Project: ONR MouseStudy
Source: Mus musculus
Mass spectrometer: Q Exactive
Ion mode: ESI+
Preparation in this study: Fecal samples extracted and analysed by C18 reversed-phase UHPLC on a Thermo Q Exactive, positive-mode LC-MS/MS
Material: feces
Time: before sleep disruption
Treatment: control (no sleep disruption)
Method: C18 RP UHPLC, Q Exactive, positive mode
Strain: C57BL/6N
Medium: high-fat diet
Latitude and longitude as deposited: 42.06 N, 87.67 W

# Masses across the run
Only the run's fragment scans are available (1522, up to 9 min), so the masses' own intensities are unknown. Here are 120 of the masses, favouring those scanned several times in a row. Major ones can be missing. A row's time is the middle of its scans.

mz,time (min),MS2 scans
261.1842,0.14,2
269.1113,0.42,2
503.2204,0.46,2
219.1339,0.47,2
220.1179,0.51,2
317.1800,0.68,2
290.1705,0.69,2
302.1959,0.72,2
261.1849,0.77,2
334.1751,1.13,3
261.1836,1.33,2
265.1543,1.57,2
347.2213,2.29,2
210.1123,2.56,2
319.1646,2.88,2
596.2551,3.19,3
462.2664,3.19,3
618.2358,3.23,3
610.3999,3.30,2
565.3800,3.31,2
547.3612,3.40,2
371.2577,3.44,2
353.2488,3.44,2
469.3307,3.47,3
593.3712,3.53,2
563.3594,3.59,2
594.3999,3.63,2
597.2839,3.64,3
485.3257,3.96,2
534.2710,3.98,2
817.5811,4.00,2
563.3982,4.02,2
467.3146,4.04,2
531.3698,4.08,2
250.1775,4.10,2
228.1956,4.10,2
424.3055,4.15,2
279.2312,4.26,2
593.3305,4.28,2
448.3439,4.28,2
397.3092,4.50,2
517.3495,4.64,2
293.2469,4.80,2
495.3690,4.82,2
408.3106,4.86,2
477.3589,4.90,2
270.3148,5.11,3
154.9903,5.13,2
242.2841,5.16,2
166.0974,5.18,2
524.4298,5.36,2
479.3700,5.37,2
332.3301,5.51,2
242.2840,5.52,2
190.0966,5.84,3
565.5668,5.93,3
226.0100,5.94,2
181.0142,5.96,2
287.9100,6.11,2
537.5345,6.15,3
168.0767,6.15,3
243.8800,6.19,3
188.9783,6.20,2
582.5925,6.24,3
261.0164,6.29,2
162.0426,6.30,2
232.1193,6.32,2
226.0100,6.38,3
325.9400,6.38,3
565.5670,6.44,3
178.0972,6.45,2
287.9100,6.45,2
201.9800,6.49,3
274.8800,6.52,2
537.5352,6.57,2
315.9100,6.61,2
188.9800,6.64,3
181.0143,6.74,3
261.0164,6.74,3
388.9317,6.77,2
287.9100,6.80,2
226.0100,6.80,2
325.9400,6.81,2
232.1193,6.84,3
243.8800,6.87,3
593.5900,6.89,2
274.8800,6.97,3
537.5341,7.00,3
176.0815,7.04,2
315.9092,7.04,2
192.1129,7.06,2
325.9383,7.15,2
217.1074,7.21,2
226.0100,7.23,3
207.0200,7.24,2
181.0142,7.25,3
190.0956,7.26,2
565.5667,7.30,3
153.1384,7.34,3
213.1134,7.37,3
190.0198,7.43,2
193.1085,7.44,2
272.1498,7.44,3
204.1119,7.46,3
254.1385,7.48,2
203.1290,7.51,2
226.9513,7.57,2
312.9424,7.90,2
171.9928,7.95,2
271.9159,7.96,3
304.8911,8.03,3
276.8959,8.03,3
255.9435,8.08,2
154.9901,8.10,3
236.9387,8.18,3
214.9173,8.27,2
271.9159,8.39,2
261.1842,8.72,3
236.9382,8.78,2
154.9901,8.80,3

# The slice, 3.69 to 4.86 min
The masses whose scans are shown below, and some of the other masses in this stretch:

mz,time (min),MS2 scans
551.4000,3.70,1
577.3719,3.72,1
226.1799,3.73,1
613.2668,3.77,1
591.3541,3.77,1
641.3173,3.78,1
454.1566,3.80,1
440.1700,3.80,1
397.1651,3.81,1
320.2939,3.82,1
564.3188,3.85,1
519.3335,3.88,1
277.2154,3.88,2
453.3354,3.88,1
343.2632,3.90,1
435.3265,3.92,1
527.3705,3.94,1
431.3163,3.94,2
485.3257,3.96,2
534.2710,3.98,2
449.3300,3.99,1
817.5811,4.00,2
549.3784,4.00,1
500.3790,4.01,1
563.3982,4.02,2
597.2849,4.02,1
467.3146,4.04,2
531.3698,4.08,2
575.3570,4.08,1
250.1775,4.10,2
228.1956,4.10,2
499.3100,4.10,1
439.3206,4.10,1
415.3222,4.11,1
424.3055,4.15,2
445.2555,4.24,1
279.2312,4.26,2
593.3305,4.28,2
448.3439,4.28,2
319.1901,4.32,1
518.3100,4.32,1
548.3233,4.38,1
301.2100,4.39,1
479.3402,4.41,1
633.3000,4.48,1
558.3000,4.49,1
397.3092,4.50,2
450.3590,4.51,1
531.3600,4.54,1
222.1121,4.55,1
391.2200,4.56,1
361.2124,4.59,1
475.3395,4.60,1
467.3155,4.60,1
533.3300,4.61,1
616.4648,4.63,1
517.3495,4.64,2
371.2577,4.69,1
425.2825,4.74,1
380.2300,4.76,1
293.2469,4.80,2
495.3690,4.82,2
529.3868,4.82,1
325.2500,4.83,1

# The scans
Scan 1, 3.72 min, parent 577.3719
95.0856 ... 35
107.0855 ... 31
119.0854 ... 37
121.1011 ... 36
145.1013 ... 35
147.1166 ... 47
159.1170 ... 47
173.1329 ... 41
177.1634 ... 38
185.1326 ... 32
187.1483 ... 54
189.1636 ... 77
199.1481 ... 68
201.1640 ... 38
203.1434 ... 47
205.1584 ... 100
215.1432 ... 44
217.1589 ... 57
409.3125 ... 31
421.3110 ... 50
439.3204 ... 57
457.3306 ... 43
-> Ion formula probably C33H53O8+. Estimated probability 0.65.
Assigned peaks:
  457.3306: C29H45O4+ (loss of C4H8O4)
  439.3204: C29H43O3+ (loss of C4H10O5)
  409.3125: C28H41O2+ (loss of C5H12O6)
  217.1589: C15H21O+
  215.1432: C15H19O+
  205.1584: C14H21O+
  203.1434: C14H19O+
  201.1640: C15H21+
  199.1481: C15H19+
  189.1636: C14H21+
  187.1483: C14H19+
  185.1326: C14H17+
  177.1634: C13H21+
  173.1329: C13H17+
  159.1170: C12H15+
  147.1166: C11H15+
  145.1013: C11H13+
  121.1011: C9H13+
  119.0854: C9H11+
  107.0855: C8H11+
  95.0856: C7H11+

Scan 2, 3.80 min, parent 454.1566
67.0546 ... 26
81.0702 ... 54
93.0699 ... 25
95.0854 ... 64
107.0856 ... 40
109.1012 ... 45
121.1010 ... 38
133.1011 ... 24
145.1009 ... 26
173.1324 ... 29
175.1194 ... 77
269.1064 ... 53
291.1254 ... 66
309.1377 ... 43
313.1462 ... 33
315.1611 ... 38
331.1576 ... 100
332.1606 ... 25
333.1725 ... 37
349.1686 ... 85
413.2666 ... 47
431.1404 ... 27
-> Fragments with one fitting formula: 173.1324 C13H17+, 145.1009 C11H13+, 133.1011 C10H13+, 121.1010 C9H13+, 109.1012 C8H13+, 107.0856 C8H11+, 95.0854 C7H11+, 93.0699 C7H9+, 81.0702 C6H9+, 67.0546 C5H7+.

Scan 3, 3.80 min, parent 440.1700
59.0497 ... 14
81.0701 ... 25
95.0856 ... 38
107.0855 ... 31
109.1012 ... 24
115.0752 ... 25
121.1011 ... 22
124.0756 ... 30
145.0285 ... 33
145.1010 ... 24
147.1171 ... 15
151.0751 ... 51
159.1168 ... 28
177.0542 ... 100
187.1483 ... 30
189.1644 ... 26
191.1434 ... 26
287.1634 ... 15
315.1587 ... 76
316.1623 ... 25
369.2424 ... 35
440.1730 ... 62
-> Formula candidates: C24H26NO7+, score 0.53. Under C24H26NO7+: fragment formulas: 315.1587 C19H23O4+, 287.1634 C18H23O3+, 191.1434 C13H19O+, 189.1644 C14H21+, 187.1483 C14H19+, 177.0542 C10H9O3+, 159.1168 C12H15+, 151.0751 C9H11O2+, 147.1171 C11H15+, 145.1010 C11H13+, 145.0285 C9H5O2+, 124.0756 C7H10NO+, 121.1011 C9H13+, 115.0752 C6H11O2+, 109.1012 C8H13+, 107.0855 C8H11+, 95.0856 C7H11+, 81.0701 C6H9+, 59.0497 C3H7O+.

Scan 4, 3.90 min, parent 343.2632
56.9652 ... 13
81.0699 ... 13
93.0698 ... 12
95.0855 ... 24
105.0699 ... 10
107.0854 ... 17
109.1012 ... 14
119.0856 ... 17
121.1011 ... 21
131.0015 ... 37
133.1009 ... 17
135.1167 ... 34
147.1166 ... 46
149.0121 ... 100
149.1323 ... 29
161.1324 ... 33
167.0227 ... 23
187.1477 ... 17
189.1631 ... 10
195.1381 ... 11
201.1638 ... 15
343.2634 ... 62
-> The ion is C23H35O2+. Estimated probability 0.99.
Assigned peaks:
  343.2634: C23H35O2+ precursor
  201.1638: C15H21+ (loss of C8H14O2)
  195.1381: C12H19O2+ (loss of C11H16)
  189.1631: C14H21+ (loss of C9H14O2)
  187.1477: C14H19+ (loss of C9H16O2)
  161.1324: C12H17+ (loss of C11H18O2)
  149.1323: C11H17+ (loss of C12H18O2)
  147.1166: C11H15+ (loss of C12H20O2)
  135.1167: C10H15+
  133.1009: C10H13+
  121.1011: C9H13+
  119.0856: C9H11+
  109.1012: C8H13+
  107.0854: C8H11+
  105.0699: C8H9+
  95.0855: C7H11+
  93.0698: C7H9+
  81.0699: C6H9+
Structure candidates for C23H38O4 [M+H-2H2O]+, most likely first:
  0.10 CC(CCC(=O)O)C1CCC2C3C(O)CC4CC(O)CCC4C3CCC12C
  0.05 CC(CCC(=O)O)C1CCC2C3CCC4CC(O)CCC4(C)C3CC(O)C12
  0.04 CC(CCC(=O)O)C1CCC2C1CCC1C2C(O)CC2CC(O)CCC21C
  0.81 not listed

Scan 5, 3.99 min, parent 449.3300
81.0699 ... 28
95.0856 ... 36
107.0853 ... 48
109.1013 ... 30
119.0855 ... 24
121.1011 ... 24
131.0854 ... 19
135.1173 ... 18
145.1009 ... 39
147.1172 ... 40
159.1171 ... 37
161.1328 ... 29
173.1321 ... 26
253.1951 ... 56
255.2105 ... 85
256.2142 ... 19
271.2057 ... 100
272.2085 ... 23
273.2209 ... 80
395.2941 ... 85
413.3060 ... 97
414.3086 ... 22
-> Fragments with one fitting formula: 173.1321 C13H17+, 161.1328 C12H17+, 159.1171 C12H15+, 147.1172 C11H15+, 145.1009 C11H13+, 135.1173 C10H15+, 131.0854 C10H11+, 121.1011 C9H13+, 119.0855 C9H11+, 109.1013 C8H13+, 107.0853 C8H11+, 95.0856 C7H11+, 81.0699 C6H9+.

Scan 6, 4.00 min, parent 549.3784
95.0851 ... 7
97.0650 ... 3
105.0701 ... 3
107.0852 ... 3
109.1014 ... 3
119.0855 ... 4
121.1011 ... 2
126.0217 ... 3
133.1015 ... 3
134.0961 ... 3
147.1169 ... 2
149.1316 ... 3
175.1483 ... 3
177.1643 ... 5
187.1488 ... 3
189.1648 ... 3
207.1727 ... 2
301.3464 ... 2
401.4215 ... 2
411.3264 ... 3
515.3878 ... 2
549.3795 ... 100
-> Ion formula probably C32H53O7+. Estimated probability 0.66.
Assigned peaks:
  549.3795: C32H53O7+ precursor
  411.3264: C28H43O2+ (loss of C4H10O5)
  189.1648: C14H21+
  187.1488: C14H19+
  177.1643: C13H21+
  175.1483: C13H19+
  149.1316: C11H17+
  147.1169: C11H15+
  133.1015: C10H13+
  121.1011: C9H13+
  119.0855: C9H11+
  109.1014: C8H13+
  107.0852: C8H11+
  105.0701: C8H9+
  97.0650: C6H9O+
  95.0851: C7H11+

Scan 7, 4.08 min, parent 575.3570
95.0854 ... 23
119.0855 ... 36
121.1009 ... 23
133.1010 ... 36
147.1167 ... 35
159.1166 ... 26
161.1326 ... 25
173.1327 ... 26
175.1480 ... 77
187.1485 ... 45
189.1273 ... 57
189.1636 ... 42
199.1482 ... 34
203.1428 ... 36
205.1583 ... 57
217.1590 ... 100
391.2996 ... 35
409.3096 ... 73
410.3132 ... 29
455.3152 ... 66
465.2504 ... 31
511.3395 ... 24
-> C33H51O8+; most likely C33H50O8 as [M+H]+. No structure assigned. Estimated probability 0.90.
Assigned peaks:
  511.3395: C32H47O5+ (loss of CH2O2 + H2O)
  465.2504: C25H37O8+ (loss of C8H14)
  455.3152: C29H43O4+ (loss of C4H8O4)
  409.3096: C28H41O2+ (loss of C5H10O6)
  391.2996: C28H39O+ (loss of C5H12O7)
  217.1590: C15H21O+
  205.1583: C14H21O+
  203.1428: C14H19O+
  199.1482: C15H19+
  189.1636: C14H21+
  189.1273: C13H17O+
  187.1485: C14H19+
  175.1480: C13H19+
  173.1327: C13H17+
  161.1326: C12H17+
  159.1166: C12H15+
  147.1167: C11H15+
  133.1010: C10H13+
  121.1009: C9H13+
  119.0855: C9H11+
  95.0854: C7H11+

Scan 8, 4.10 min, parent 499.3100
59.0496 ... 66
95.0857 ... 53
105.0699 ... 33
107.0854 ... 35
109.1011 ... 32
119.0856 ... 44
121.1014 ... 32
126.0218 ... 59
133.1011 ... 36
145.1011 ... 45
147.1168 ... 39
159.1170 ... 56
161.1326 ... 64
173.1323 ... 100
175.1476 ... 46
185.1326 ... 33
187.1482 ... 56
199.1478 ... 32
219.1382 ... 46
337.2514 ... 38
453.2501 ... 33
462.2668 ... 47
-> Fragments with one fitting formula: 173.1323 C13H17+, 161.1326 C12H17+, 159.1170 C12H15+, 147.1168 C11H15+, 145.1011 C11H13+, 133.1011 C10H13+, 121.1014 C9H13+, 119.0856 C9H11+, 109.1011 C8H13+, 107.0854 C8H11+, 105.0699 C8H9+, 95.0857 C7H11+, 59.0496 C3H7O+.

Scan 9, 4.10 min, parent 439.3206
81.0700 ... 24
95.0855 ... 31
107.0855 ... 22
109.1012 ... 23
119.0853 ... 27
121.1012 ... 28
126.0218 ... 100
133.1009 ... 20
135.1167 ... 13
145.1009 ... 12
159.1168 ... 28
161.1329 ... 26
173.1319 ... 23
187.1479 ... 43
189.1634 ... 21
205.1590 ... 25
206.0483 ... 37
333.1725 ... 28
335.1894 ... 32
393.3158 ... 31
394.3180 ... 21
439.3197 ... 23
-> The ion is C29H43O3+. Estimated probability 1.00.
Assigned peaks:
  439.3197: C29H43O3+ precursor
  393.3158: C28H41O+ (loss of CH2O2)
  205.1590: C14H21O+
  189.1634: C14H21+
  187.1479: C14H19+
  173.1319: C13H17+
  161.1329: C12H17+
  159.1168: C12H15+
  145.1009: C11H13+
  135.1167: C10H15+
  133.1009: C10H13+
  121.1012: C9H13+
  119.0853: C9H11+
  109.1012: C8H13+
  107.0855: C8H11+
  95.0855: C7H11+
  81.0700: C6H9+

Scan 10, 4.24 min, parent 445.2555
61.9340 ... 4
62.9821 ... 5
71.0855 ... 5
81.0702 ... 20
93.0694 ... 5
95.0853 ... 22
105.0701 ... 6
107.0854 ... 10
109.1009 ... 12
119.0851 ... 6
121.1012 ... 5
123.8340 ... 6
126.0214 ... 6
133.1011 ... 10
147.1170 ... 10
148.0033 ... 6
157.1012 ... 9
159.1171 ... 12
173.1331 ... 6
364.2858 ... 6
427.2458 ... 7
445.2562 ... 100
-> C24H38NaO6+; most likely C24H38O6 as [M+Na]+. No structure assigned. This ion alone may not settle the call. Estimated probability 0.88.
Assigned peaks:
  445.2562: C24H38NaO6+ precursor
  427.2458: C24H36NaO5+ (loss of H2O)
  173.1331: C13H17+
  159.1171: C12H15+
  157.1012: C12H13+
  147.1170: C11H15+
  133.1011: C10H13+
  121.1012: C9H13+
  119.0851: C9H11+
  109.1009: C8H13+
  107.0854: C8H11+
  105.0701: C8H9+
  95.0853: C7H11+
  93.0694: C7H9+
  81.0702: C6H9+
  71.0855: C5H11+

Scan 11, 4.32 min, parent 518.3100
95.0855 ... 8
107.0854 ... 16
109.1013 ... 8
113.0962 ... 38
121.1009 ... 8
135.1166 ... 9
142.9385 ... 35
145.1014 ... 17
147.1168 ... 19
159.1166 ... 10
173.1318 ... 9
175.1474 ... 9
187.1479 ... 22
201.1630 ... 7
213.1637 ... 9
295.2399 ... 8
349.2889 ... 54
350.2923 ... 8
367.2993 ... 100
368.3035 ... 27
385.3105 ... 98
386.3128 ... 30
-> The ion is C26H48NO7S+.

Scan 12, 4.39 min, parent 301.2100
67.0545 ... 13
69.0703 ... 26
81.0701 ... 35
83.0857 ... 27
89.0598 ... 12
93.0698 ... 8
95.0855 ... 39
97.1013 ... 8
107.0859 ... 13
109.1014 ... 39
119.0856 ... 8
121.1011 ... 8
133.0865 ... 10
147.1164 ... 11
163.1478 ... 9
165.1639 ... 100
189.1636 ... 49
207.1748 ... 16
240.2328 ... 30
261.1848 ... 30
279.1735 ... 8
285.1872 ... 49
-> Fragments with one fitting formula: 163.1478 C12H19+, 133.0865 C6H13O3+, 97.1013 C7H13+, 95.0855 C7H11+, 93.0698 C7H9+, 89.0598 C4H9O2+, 83.0857 C6H11+, 81.0701 C6H9+, 69.0703 C5H9+, 67.0545 C5H7+.

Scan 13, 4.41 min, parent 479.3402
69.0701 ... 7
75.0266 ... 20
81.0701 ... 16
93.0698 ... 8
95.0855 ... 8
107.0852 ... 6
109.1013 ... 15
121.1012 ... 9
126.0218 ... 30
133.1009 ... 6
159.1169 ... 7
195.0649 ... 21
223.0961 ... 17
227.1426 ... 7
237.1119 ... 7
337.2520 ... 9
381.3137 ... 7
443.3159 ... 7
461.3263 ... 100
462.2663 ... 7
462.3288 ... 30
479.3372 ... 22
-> Fragments with one fitting formula: 159.1169 C12H15+, 133.1009 C10H13+, 121.1012 C9H13+, 109.1013 C8H13+, 107.0852 C8H11+, 95.0855 C7H11+, 93.0698 C7H9+, 81.0701 C6H9+, 69.0701 C5H9+.

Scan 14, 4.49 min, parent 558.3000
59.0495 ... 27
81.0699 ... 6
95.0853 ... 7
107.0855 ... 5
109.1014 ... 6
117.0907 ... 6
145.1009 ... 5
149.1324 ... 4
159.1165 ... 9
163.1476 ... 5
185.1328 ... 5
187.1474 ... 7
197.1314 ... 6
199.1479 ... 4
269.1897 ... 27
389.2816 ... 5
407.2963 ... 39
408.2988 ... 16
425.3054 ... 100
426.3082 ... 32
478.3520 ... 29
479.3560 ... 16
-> Fragments with one fitting formula: 163.1476 C12H19+, 159.1165 C12H15+, 109.1014 C8H13+, 95.0853 C7H11+, 81.0699 C6H9+, 59.0495 C3H7O+.

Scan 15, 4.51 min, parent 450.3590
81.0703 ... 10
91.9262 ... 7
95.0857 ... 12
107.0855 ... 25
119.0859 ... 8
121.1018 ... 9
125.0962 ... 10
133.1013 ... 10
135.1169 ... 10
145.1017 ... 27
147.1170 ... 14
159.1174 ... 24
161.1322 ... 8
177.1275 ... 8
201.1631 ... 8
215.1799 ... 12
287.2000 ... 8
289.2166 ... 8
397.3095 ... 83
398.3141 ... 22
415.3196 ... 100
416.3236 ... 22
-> C27H48NO4+; most likely C27H44O4 as [M+NH4]+. No structure assigned. Estimated probability 0.86.
Assigned peaks:
  415.3196: C27H43O3+ (loss of H2O + NH3)
  397.3095: C27H41O2+ (loss of 2 H2O + NH3)
  289.2166: C19H29O2+ (loss of C8H19NO2)
  215.1799: C16H23+
  201.1631: C15H21+
  177.1275: C12H17O+
  161.1322: C12H17+
  159.1174: C12H15+
  147.1170: C11H15+
  145.1017: C11H13+
  135.1169: C10H15+
  133.1013: C10H13+
  125.0962: C8H13O+
  121.1018: C9H13+
  119.0859: C9H11+
  107.0855: C8H11+
  95.0857: C7H11+
  81.0703: C6H9+
Structure candidates for C27H44O4 [M+NH4]+, most likely first:
  0.17 3beta,7alpha-Dihydroxy-5-cholestenoate, CC(CCCC(C)C1CCC2C3C(O)C=C4CC(O)CCC4(C)C3CCC12C)C(=O)O
  0.03 CC(CCCC(C)C1CCC2C3=CCC4CC(O)CCC4(C)C3CC(O)C21C)C(=O)O (in silico)
  0.80 not listed

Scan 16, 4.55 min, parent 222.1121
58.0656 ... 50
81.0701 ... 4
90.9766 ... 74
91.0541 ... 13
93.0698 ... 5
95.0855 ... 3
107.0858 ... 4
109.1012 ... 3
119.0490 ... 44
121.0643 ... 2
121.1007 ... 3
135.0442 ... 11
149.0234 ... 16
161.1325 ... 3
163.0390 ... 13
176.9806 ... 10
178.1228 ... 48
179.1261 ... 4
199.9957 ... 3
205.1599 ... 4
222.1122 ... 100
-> The ion is C12H16NO3+. Estimated probability 1.00.
Assigned peaks:
  222.1122: C12H16NO3+ precursor
  178.1228: C11H16NO+ (loss of CO2)
  163.0390: C9H7O3+ (loss of C3H9N)
  149.0234: C8H5O3+ (loss of C4H11N)
  135.0442: C8H7O2+ (loss of C4H9NO)
  121.1007: C9H13+ (loss of C3H3NO3)
  119.0490: C8H7O+ (loss of C4H9NO2)
  107.0858: C8H11+ (loss of C4H5NO3)
  95.0855: C7H11+ (loss of C5H5NO3)
  93.0698: C7H9+ (loss of C5H7NO3)
  91.0541: C7H7+ (loss of C5H9NO3)
  81.0701: C6H9+ (loss of C6H7NO3)
  58.0656: C3H8N+ (loss of C9H8O3)
Structure candidates for C12H16NO3 [M]+, most likely first:
  0.09 C[N+](C)(C)CC(=O)c1ccc(C(=O)O)cc1 (in silico)
  0.07 C[N+](C)(C)C(C(=O)O)C(=O)c1ccccc1 (in silico)
  0.84 not listed

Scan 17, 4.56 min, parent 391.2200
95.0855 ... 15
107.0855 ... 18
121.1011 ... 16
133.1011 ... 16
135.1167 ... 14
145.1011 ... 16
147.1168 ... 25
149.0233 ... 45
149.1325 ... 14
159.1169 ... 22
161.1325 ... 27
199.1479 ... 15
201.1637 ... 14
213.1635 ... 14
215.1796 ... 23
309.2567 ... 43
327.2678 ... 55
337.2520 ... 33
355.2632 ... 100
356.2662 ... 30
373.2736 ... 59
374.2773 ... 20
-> Fragments with one fitting formula: 161.1325 C12H17+, 159.1169 C12H15+, 149.1325 C11H17+, 147.1168 C11H15+, 145.1011 C11H13+, 135.1167 C10H15+, 133.1011 C10H13+, 121.1011 C9H13+, 107.0855 C8H11+, 95.0855 C7H11+.

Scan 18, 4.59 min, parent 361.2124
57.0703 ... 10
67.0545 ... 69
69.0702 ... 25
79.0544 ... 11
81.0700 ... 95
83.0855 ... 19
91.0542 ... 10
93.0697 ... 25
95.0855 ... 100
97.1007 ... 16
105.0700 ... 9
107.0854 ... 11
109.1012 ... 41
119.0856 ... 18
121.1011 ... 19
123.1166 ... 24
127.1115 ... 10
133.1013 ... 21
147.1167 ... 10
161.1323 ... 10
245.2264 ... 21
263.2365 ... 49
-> Neutral losses: H3PO4 to 263.2365. Fragments with one fitting formula: 161.1323 C12H17+, 147.1167 C11H15+, 133.1013 C10H13+, 123.1166 C9H15+, 121.1011 C9H13+, 119.0856 C9H11+, 109.1012 C8H13+, 107.0854 C8H11+, 105.0700 C8H9+, 97.1007 C7H13+, 95.0855 C7H11+, 93.0697 C7H9+, 91.0542 C7H7+, 83.0855 C6H11+, 81.0700 C6H9+, 79.0544 C6H7+, 69.0702 C5H9+, 67.0545 C5H7+, 57.0703 C4H9+. Formula candidates: C20H29N2O4+, score 0.33.

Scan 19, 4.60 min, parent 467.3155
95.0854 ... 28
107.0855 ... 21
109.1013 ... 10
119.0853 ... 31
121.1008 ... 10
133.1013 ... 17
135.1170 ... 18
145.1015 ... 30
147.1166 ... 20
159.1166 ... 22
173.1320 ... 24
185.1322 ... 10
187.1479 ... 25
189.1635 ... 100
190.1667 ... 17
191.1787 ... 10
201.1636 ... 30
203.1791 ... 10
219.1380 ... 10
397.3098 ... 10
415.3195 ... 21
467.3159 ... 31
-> Ion formula probably C30H43O4+. This scan alone may not settle the call. Estimated probability 0.87.
Assigned peaks:
  467.3159: C30H43O4+ precursor
  397.3098: C27H41O2+ (loss of C3H2O2)
  219.1380: C14H19O2+
  203.1791: C15H23+
  201.1636: C15H21+
  191.1787: C14H23+
  189.1635: C14H21+
  187.1479: C14H19+
  185.1322: C14H17+
  173.1320: C13H17+
  159.1166: C12H15+
  147.1166: C11H15+
  145.1015: C11H13+
  135.1170: C10H15+
  133.1013: C10H13+
  121.1008: C9H13+
  119.0853: C9H11+
  109.1013: C8H13+
  107.0855: C8H11+
  95.0854: C7H11+

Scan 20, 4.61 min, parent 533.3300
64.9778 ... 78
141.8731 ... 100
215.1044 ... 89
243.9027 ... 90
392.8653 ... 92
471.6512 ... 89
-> Ion formula probably C25H50NaO10+. This ion alone may not settle the call.

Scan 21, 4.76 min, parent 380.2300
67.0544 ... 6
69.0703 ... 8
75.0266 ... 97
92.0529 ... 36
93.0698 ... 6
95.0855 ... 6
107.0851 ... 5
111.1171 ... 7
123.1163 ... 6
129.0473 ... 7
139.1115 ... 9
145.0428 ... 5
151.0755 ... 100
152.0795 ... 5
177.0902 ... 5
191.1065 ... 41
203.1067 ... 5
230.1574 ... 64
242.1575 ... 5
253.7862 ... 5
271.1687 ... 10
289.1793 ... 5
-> Fragments with one fitting formula: 123.1163 C9H15+, 111.1171 C8H15+, 107.0851 C8H11+, 95.0855 C7H11+, 93.0698 C7H9+, 69.0703 C5H9+, 67.0544 C5H7+.

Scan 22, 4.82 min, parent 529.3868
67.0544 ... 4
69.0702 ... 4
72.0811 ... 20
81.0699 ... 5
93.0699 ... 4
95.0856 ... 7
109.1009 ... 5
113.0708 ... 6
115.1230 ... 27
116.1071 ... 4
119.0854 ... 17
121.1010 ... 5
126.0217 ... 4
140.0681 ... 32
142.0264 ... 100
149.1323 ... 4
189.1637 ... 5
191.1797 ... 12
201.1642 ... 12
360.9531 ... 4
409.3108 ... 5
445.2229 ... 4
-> Ion formula probably C33H53O5+. Estimated probability 0.52.
Assigned peaks:
  409.3108: C28H41O2+ (loss of C5H12O3)
  201.1642: C15H21+
  191.1797: C14H23+
  189.1637: C14H21+
  149.1323: C11H17+
  142.0264: C6H6O4+•
  121.1010: C9H13+
  119.0854: C9H11+
  109.1009: C8H13+
  95.0856: C7H11+
  81.0699: C6H9+
  67.0544: C5H7+
Structure candidates for C33H52O5 [M+H]+, most likely first:
  0.15 COC(=O)C12CCC(C)(C)CC1C13OC1CC1C4(C)CCC(OC(C)=O)C(C)(C)C4CCC1(C)C3(C)CC2
  0.85 not listed

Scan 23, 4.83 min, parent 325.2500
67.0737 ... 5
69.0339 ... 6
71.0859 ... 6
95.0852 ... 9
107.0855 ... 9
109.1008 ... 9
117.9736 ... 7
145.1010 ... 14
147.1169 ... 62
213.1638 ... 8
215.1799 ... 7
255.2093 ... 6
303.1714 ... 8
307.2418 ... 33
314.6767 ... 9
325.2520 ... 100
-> Ion formula probably C23H33O+. This scan alone may not settle the call. Estimated probability 0.63.
Assigned peaks:
  325.2520: C23H33O+ precursor
  307.2418: C23H31+ (loss of H2O)
  255.2093: C19H27+ (loss of C4H6O)
  215.1799: C16H23+ (loss of C7H10O)
  213.1638: C16H21+ (loss of C7H12O)
  147.1169: C11H15+ (loss of C12H18O)
  145.1010: C11H13+ (loss of C12H20O)
  109.1008: C8H13+
  107.0855: C8H11+
  95.0852: C7H11+
  71.0859: C5H11+
  69.0339: C4H5O+

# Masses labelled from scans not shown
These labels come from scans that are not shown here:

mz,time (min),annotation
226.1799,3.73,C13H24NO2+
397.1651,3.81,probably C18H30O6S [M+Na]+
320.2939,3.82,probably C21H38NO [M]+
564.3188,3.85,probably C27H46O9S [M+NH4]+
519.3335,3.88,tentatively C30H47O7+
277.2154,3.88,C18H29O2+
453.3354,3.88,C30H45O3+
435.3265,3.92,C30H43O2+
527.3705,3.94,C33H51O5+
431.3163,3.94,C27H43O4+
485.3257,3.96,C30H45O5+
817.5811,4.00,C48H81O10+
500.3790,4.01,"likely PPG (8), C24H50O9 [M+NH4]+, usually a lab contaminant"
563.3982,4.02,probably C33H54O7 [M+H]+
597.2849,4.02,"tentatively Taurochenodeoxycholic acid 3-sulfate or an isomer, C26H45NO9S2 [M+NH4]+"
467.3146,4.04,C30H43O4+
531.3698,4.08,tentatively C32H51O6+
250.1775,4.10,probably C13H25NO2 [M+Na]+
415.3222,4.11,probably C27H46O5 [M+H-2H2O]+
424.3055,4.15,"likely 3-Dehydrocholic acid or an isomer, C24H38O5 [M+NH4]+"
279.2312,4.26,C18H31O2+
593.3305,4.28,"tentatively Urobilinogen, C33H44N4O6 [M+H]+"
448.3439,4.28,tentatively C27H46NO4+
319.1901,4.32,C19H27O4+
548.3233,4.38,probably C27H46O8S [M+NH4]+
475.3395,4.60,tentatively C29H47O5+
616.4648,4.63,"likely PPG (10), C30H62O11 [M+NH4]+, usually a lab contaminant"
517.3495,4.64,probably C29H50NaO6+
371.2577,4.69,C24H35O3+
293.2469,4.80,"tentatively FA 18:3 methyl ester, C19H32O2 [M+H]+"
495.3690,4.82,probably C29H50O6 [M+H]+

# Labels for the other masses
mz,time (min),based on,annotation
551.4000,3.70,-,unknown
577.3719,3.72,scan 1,tentatively C33H53O8+
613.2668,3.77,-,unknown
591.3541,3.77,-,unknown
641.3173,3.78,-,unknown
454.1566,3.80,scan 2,unknown
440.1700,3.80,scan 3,unknown
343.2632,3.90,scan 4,C23H35O2+
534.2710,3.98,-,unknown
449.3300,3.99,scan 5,unknown
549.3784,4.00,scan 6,tentatively C32H53O7+
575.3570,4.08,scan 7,probably C33H50O8 [M+H]+
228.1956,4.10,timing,probably [M+H]+ of the molecule that gives 250.1775 (C13H25NO2)
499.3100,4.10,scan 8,unknown
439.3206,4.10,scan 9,C29H43O3+
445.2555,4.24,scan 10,probably C24H38O6 [M+Na]+
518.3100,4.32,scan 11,probably C26H48NO7S+
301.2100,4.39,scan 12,unknown
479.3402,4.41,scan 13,unknown
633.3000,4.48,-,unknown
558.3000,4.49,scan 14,unknown
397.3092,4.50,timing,probably [M+H-2H2O]+ of the molecule that gives 450.3590 (C27H44O4)
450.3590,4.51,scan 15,probably C27H44O4 [M+NH4]+
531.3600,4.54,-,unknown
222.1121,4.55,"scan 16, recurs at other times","C12H16NO3+ (perhaps background, or a peak's tail)"
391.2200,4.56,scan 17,unknown
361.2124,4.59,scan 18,unknown
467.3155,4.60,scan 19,tentatively C30H43O4+
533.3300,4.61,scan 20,tentatively C25H50NaO10+
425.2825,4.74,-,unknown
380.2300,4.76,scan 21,unknown
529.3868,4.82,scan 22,tentatively C33H53O5+
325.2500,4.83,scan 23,tentatively C23H33O+

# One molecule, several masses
- At 4.10 min, 2 masses probably come from one molecule, C13H25NO2: 250.1775 [M+Na]+ and 228.1956 [M+H]+.
- At 4.51 min, 2 masses probably come from one molecule, C27H44O4: 450.3590 [M+NH4]+ and 397.3092 [M+H-2H2O]+.